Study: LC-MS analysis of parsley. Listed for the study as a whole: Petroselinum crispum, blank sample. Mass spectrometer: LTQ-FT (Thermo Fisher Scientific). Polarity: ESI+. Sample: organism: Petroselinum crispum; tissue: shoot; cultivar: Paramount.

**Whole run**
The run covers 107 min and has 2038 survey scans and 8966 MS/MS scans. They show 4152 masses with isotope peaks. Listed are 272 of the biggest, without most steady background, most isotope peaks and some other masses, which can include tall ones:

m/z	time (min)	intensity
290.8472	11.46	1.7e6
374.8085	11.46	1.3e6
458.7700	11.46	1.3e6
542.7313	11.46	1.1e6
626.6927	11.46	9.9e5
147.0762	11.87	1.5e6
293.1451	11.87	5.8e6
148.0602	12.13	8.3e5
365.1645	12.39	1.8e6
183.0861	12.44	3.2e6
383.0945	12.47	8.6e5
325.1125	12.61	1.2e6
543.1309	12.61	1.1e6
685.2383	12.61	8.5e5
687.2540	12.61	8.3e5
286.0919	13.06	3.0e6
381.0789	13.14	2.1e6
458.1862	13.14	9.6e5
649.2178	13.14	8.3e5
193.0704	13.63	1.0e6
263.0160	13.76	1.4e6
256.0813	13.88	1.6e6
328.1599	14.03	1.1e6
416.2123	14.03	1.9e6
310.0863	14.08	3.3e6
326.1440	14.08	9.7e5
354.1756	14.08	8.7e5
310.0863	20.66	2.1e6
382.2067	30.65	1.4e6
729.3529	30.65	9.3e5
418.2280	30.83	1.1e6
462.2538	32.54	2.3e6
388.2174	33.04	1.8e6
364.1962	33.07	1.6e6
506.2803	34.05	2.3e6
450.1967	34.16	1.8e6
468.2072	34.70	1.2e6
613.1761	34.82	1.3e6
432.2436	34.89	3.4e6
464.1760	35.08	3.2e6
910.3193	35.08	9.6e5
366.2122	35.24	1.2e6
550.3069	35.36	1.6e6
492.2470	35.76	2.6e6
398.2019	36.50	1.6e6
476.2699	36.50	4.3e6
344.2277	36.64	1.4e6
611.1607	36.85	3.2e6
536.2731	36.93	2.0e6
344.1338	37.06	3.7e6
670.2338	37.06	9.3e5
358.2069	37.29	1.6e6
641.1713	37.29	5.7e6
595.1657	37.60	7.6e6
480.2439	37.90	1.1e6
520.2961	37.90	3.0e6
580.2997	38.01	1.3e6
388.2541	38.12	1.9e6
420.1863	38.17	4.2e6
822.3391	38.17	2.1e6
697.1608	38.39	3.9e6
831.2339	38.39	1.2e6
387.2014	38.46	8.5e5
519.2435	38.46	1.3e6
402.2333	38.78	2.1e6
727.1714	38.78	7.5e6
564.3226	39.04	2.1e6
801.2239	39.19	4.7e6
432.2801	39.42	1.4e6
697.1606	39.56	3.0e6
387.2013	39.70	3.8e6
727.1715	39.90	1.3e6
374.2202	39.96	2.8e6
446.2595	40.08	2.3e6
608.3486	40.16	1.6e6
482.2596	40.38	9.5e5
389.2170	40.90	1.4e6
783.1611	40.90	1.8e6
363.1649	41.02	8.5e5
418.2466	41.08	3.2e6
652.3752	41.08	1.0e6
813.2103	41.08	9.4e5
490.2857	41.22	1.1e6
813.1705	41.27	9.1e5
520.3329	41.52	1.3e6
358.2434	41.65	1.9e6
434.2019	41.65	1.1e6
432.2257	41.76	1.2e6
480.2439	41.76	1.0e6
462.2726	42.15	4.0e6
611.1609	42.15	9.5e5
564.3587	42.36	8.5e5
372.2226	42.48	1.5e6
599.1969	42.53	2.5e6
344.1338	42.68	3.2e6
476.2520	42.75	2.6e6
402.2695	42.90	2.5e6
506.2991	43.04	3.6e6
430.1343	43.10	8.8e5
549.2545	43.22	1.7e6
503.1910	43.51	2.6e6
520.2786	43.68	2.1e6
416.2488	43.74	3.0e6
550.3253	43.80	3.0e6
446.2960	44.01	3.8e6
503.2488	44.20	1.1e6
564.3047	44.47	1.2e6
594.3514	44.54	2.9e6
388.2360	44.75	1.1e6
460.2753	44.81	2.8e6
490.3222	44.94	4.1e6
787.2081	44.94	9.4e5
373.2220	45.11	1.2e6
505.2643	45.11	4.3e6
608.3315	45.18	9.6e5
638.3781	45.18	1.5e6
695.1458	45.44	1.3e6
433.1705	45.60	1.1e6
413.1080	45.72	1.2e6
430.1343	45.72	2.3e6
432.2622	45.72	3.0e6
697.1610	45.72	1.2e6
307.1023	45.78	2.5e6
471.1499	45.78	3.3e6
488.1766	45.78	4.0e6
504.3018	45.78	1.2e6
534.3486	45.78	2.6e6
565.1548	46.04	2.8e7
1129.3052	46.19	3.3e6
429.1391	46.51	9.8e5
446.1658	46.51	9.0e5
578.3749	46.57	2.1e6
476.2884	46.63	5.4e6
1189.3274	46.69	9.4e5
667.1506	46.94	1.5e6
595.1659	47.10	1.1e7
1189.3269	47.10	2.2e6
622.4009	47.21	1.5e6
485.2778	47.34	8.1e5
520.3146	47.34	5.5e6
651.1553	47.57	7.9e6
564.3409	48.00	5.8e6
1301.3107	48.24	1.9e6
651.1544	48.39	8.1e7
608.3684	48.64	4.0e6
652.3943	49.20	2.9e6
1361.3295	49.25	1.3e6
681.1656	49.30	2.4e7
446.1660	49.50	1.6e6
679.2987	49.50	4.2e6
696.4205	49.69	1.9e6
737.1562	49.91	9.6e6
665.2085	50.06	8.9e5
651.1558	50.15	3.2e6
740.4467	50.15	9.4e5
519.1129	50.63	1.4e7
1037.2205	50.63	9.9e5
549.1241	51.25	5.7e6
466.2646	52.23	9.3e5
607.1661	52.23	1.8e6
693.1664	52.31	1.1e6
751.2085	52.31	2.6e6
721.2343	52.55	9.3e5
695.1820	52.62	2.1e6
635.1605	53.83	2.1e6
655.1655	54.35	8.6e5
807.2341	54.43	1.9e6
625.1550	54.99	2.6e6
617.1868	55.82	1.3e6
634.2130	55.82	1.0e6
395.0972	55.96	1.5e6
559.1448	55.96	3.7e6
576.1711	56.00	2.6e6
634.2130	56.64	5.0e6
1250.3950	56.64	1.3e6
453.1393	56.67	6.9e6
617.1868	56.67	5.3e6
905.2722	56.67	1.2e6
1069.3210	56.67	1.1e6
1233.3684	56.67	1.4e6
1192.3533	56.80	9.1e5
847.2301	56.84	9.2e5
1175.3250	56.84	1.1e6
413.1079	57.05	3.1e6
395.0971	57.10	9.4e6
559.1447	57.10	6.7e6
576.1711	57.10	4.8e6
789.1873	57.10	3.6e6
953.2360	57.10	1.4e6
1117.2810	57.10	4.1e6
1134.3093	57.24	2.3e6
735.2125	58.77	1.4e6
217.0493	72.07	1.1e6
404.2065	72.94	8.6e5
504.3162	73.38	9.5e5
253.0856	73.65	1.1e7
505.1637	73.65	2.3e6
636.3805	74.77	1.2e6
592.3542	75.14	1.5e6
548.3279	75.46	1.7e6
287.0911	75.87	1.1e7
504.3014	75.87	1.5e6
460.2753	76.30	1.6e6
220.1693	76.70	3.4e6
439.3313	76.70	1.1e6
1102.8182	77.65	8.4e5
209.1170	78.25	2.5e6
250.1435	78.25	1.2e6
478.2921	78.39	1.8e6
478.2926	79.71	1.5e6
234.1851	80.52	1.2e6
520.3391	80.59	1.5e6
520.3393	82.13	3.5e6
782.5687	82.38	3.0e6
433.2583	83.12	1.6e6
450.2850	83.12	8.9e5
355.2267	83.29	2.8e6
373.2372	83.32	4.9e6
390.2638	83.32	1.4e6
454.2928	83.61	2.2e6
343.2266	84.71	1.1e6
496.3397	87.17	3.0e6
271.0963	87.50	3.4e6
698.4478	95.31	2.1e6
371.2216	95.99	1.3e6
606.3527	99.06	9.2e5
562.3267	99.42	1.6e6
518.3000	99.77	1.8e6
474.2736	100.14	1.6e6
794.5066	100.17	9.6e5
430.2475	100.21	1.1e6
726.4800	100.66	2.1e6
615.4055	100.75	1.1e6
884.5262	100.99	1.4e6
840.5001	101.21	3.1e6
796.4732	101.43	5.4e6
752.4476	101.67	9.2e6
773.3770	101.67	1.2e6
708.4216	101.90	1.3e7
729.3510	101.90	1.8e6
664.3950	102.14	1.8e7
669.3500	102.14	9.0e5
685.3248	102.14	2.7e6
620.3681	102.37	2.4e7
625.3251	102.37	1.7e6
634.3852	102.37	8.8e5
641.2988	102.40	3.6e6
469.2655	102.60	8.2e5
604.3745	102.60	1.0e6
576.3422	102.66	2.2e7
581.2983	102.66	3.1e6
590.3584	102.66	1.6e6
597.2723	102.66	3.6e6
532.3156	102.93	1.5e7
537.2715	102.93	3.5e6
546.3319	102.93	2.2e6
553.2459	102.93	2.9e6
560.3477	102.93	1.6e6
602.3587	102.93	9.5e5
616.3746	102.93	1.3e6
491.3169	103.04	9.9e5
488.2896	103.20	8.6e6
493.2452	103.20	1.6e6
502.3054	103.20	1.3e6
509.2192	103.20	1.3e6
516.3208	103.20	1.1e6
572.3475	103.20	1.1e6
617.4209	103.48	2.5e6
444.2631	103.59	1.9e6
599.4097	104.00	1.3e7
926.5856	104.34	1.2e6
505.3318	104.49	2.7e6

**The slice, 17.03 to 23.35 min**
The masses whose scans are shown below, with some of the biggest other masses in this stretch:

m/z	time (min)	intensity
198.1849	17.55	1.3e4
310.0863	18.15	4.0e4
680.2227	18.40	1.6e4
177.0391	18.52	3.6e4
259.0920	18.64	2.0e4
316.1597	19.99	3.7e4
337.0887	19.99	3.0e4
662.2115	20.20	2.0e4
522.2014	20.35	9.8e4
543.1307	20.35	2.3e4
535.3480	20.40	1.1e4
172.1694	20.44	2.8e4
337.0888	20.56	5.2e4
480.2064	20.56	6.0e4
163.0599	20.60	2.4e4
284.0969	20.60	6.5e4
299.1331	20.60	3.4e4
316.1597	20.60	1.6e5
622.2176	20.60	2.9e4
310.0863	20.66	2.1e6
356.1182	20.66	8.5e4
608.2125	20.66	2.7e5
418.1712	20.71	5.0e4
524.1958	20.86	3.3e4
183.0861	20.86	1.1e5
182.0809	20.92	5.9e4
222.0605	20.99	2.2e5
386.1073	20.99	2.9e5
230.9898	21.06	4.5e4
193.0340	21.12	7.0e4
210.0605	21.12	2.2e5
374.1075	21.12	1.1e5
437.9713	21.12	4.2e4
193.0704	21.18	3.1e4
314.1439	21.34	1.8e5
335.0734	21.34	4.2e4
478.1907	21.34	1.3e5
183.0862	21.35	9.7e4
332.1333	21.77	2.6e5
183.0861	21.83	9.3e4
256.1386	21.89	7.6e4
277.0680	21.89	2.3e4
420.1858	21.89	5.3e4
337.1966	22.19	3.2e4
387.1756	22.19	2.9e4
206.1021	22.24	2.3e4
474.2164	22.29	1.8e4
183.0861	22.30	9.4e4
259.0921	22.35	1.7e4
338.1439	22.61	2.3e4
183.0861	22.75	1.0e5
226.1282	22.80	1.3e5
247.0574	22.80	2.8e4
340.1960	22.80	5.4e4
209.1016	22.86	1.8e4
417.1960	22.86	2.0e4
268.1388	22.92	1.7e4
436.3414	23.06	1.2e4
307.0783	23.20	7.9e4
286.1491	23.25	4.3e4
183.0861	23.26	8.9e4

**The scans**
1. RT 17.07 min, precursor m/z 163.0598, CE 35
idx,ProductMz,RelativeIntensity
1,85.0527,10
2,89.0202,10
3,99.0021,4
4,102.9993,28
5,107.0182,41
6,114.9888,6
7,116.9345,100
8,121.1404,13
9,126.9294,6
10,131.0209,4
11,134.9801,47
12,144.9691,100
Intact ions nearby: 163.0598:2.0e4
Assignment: Tentative composition C6H11O5+. Another ion of the same compound would help confirm this. Some main peaks are unassigned, so the spectrum may be mixed.

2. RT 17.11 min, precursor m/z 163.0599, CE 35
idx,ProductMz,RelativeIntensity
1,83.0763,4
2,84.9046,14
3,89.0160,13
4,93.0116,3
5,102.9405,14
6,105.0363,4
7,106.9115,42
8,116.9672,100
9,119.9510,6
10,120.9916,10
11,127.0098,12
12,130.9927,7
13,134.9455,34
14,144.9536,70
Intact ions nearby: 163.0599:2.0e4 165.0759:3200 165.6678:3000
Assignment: Tentative composition C6H11O5+. Another ion of the same compound would help confirm this. Some main peaks are unassigned, so the spectrum may be mixed.

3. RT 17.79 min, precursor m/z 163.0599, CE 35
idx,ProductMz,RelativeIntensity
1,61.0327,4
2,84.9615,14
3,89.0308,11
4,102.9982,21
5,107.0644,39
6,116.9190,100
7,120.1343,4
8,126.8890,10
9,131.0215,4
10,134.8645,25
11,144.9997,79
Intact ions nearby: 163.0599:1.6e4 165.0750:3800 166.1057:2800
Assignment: Tentative composition C6H11O5+. Some main peaks are unassigned, so the spectrum may be mixed.

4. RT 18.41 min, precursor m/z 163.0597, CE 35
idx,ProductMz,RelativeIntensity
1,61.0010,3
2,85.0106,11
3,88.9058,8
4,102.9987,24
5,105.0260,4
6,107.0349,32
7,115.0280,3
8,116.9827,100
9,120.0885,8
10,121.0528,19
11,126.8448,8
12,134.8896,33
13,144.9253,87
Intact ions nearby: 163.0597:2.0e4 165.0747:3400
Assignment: Composition C6H11O5+; not identified further. This scan alone may not settle the call. Some main peaks are unassigned, so the spectrum may be mixed.

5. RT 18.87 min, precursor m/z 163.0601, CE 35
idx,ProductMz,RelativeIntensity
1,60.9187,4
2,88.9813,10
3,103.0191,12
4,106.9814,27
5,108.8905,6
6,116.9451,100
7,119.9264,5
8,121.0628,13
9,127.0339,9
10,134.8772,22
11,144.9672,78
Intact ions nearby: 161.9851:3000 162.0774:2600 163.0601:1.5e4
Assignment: Tentative composition C6H11O5+. This scan alone may not settle the call. Some main peaks are unassigned, so the spectrum may be mixed.

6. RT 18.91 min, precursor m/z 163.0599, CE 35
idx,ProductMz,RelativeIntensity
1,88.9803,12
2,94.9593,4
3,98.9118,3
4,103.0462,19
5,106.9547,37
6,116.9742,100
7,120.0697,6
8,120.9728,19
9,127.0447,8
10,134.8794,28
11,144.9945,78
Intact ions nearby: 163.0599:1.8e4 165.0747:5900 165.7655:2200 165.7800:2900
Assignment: Tentative composition C6H11O5+. This scan alone may not settle the call. Some main peaks are unassigned, so the spectrum may be mixed.

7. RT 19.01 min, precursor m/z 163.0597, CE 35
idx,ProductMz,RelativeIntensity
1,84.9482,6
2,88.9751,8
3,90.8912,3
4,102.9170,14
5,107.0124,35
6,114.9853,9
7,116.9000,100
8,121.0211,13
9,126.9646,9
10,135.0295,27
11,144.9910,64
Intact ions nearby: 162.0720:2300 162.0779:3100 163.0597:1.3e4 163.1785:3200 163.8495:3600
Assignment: Tentative composition C6H11O5+. Some main peaks are unassigned, so the spectrum may be mixed.

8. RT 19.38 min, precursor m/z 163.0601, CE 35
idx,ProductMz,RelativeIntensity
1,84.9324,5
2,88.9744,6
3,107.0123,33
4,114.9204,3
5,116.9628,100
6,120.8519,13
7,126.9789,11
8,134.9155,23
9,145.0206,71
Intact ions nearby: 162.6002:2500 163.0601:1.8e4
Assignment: Tentative composition C6H11O5+. Some main peaks are unassigned, so the spectrum may be mixed.

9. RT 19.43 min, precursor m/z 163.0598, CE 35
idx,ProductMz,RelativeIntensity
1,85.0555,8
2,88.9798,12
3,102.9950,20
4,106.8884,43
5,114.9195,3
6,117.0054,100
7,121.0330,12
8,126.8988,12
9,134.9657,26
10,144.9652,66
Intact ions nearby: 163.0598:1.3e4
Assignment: Tentative composition C6H11O5+. This scan alone may not settle the call. Some main peaks are unassigned, so the spectrum may be mixed.

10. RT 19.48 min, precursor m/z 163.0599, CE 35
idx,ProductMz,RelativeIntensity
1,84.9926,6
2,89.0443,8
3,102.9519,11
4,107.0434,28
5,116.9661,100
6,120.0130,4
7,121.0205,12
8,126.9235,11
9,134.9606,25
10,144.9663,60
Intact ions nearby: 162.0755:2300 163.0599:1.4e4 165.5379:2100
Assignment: Tentative composition C6H11O5+. This scan alone may not settle the call. Some main peaks are unassigned, so the spectrum may be mixed.

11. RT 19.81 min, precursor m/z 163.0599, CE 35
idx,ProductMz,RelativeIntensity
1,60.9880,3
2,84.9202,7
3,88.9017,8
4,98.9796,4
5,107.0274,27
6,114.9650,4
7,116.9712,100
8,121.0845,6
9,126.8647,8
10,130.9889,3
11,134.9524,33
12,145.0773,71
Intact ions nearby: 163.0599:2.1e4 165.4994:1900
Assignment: Tentative composition C6H11O5+. Some main peaks are unassigned, so the spectrum may be mixed.

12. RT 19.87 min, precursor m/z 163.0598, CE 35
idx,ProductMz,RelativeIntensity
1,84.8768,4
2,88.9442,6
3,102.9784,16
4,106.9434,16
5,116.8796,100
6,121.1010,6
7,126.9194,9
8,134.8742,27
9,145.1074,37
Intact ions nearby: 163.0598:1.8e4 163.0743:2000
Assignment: Tentative composition C6H11O5+. This scan alone may not settle the call. Some main peaks are unassigned, so the spectrum may be mixed.

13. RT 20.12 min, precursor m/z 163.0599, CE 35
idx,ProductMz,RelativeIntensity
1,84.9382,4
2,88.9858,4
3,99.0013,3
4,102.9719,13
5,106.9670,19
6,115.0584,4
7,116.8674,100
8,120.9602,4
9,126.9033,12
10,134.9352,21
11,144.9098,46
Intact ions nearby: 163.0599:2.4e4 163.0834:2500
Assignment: Tentative composition C6H11O5+. This scan alone may not settle the call. Some main peaks are unassigned, so the spectrum may be mixed.

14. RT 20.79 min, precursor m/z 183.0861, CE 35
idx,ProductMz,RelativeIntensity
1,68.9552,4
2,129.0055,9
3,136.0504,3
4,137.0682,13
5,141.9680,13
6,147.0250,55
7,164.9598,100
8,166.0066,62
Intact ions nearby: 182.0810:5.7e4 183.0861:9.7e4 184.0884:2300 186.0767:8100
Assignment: Tentative composition C6H15O6+. Some main peaks are unassigned, so the spectrum may be mixed.

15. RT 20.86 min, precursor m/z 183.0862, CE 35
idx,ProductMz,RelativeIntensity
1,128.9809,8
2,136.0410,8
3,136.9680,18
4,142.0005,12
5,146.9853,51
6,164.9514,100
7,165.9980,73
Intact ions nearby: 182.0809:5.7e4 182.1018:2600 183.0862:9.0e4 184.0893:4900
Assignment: Tentative composition C6H15O6+. Some main peaks are unassigned, so the spectrum may be mixed.

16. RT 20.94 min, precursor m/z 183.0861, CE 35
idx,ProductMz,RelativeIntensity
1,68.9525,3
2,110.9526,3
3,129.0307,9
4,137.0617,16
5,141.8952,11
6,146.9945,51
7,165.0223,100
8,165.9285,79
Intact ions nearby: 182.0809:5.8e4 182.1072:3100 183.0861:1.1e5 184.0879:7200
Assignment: Tentative composition C6H15O6+. Some main peaks are unassigned, so the spectrum may be mixed.

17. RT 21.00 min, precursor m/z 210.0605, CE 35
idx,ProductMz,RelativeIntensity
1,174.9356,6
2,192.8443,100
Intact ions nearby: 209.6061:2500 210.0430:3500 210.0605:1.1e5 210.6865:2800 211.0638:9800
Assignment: Tentative composition C6H12NO7+. Another ion of the same compound would help confirm this. Some main peaks are unassigned, so the spectrum may be mixed.

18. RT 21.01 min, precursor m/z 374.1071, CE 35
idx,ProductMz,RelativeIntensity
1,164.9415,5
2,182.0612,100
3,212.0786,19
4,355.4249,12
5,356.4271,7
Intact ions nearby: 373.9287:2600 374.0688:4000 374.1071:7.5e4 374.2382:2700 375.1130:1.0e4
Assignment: No annotation.

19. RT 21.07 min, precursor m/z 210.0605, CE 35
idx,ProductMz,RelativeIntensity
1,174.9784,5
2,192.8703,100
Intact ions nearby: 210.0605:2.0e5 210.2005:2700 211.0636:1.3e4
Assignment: Tentative composition C6H12NO7+. Another ion of the same compound would help confirm this. Some main peaks are unassigned, so the spectrum may be mixed.

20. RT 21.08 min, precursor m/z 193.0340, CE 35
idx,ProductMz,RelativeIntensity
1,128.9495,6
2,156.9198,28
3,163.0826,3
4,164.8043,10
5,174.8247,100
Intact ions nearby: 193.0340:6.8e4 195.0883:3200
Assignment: Tentative composition C6H9O7+. This scan alone may not settle the call. Some main peaks are unassigned, so the spectrum may be mixed.

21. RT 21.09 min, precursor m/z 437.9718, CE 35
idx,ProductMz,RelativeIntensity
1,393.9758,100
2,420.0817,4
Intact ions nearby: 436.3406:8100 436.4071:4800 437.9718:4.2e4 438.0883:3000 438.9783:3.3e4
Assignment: Reads as inorganic or metal-containing ion. Estimated probability 0.65.

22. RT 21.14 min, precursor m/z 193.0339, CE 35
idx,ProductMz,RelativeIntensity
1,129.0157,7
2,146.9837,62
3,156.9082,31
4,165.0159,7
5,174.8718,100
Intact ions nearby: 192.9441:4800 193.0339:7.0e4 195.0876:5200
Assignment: Reads as inorganic or metal-containing ion. Estimated probability 0.65.

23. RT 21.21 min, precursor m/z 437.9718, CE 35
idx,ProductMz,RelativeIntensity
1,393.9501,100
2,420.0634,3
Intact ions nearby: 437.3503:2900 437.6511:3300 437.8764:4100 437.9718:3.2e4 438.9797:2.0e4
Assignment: Reads as inorganic or metal-containing ion. Estimated probability 0.65.

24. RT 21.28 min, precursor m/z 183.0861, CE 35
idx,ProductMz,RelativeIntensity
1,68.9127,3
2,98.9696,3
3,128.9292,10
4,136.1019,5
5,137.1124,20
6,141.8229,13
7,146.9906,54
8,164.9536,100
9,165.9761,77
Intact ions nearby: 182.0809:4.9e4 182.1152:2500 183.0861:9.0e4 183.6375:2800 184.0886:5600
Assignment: Tentative composition C6H15O6+. Some main peaks are unassigned, so the spectrum may be mixed.

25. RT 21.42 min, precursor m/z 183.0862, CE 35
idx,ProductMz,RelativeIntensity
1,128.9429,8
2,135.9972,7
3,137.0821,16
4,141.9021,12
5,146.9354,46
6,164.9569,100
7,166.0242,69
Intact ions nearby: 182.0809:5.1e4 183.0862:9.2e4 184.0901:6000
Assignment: Tentative composition C6H15O6+. Some main peaks are unassigned, so the spectrum may be mixed.

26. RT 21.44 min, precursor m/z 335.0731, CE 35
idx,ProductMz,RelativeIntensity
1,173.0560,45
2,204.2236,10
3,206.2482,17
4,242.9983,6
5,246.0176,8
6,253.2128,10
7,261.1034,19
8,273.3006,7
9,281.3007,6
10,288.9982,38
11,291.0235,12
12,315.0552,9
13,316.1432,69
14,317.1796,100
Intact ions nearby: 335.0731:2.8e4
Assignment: No confident match or formula.

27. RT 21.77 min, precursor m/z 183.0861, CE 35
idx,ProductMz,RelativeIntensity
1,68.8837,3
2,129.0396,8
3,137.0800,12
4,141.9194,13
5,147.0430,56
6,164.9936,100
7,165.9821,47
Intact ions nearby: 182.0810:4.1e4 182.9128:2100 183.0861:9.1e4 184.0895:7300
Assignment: Tentative composition C6H15O6+. Some main peaks are unassigned, so the spectrum may be mixed.

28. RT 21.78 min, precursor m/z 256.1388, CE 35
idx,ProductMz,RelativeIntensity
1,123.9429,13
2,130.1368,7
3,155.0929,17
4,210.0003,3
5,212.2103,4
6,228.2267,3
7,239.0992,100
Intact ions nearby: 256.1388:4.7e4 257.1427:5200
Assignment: Formula candidates: C9H22NO7+, score 0.09.

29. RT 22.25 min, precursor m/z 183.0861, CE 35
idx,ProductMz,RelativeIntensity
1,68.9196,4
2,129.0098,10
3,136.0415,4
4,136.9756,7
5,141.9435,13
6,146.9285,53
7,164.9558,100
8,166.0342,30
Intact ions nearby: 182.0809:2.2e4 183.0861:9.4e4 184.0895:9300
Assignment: Tentative composition C6H15O6+. Some main peaks are unassigned, so the spectrum may be mixed.

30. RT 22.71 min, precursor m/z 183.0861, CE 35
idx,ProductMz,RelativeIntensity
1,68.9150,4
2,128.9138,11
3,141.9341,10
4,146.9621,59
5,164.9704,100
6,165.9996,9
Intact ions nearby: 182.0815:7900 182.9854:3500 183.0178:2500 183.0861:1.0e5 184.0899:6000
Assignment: Tentative composition C6H15O6+. Some main peaks are unassigned, so the spectrum may be mixed.

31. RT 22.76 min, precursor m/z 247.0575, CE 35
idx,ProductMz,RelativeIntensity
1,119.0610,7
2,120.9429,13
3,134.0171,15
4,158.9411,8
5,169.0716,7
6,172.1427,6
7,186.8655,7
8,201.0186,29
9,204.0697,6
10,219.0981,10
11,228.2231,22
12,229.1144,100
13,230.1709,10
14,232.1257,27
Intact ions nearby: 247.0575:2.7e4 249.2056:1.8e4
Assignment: Not annotated.

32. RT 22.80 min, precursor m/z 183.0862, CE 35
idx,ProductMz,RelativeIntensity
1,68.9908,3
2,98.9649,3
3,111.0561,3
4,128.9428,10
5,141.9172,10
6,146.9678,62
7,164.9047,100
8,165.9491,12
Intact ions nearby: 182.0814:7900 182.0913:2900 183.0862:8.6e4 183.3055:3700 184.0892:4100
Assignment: Tentative composition C6H15O6+. This scan alone may not settle the call. Some main peaks are unassigned, so the spectrum may be mixed.

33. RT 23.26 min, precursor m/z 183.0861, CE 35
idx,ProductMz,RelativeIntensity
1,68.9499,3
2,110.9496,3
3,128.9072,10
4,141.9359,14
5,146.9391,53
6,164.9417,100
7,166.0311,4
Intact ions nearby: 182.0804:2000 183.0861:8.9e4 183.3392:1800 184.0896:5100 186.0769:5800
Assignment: Tentative composition C6H15O6+. Some main peaks are unassigned, so the spectrum may be mixed.

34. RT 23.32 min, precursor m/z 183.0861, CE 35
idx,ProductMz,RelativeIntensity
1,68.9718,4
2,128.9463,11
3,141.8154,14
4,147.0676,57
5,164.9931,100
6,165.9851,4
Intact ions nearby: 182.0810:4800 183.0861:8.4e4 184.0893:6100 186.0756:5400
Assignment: Tentative composition C6H15O6+. Some main peaks are unassigned, so the spectrum may be mixed.

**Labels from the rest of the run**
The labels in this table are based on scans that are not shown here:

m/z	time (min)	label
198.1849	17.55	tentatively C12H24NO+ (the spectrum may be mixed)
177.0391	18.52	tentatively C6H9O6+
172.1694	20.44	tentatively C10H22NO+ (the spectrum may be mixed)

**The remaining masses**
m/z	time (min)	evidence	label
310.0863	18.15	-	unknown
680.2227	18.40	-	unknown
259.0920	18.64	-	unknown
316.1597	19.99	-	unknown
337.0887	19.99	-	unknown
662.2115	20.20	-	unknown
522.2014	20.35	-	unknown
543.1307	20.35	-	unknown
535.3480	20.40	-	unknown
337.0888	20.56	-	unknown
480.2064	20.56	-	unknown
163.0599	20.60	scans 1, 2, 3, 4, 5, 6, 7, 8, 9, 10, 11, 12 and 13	tentatively C6H11O5+ (the spectrum may be mixed)
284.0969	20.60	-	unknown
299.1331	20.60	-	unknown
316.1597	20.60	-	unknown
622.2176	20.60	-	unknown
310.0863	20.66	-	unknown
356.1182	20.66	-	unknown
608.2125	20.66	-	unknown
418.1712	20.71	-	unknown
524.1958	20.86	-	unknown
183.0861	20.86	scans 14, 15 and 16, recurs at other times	tentatively C6H15O6+ (the spectrum may be mixed) (perhaps background, or a peak's tail)
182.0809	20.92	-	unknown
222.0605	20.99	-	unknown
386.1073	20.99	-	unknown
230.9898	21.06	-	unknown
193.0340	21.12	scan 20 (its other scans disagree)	tentatively C6H9O7+ (the spectrum may be mixed)
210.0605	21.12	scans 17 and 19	tentatively C6H12NO7+ (the spectrum may be mixed)
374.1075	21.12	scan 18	unknown
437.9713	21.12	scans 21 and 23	probably an inorganic or metal-containing ion
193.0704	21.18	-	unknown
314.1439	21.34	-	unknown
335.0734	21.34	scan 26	unknown
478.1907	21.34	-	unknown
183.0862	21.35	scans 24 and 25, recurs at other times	tentatively C6H15O6+ (the spectrum may be mixed) (perhaps background, or a peak's tail)
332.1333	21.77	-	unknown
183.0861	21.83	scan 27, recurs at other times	tentatively C6H15O6+ (the spectrum may be mixed) (perhaps background, or a peak's tail)
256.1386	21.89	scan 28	unknown
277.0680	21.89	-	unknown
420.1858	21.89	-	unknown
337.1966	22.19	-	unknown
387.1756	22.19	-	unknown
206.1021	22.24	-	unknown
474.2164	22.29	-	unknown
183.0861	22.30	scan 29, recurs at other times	tentatively C6H15O6+ (the spectrum may be mixed) (perhaps background, or a peak's tail)
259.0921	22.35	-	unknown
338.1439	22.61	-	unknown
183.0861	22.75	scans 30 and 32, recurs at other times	tentatively C6H15O6+ (the spectrum may be mixed) (perhaps background, or a peak's tail)
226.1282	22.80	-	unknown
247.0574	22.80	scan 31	unknown
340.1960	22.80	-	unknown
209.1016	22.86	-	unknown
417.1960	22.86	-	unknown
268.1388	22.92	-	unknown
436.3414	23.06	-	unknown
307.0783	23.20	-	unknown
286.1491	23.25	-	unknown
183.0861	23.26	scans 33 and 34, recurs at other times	tentatively C6H15O6+ (the spectrum may be mixed) (perhaps background, or a peak's tail)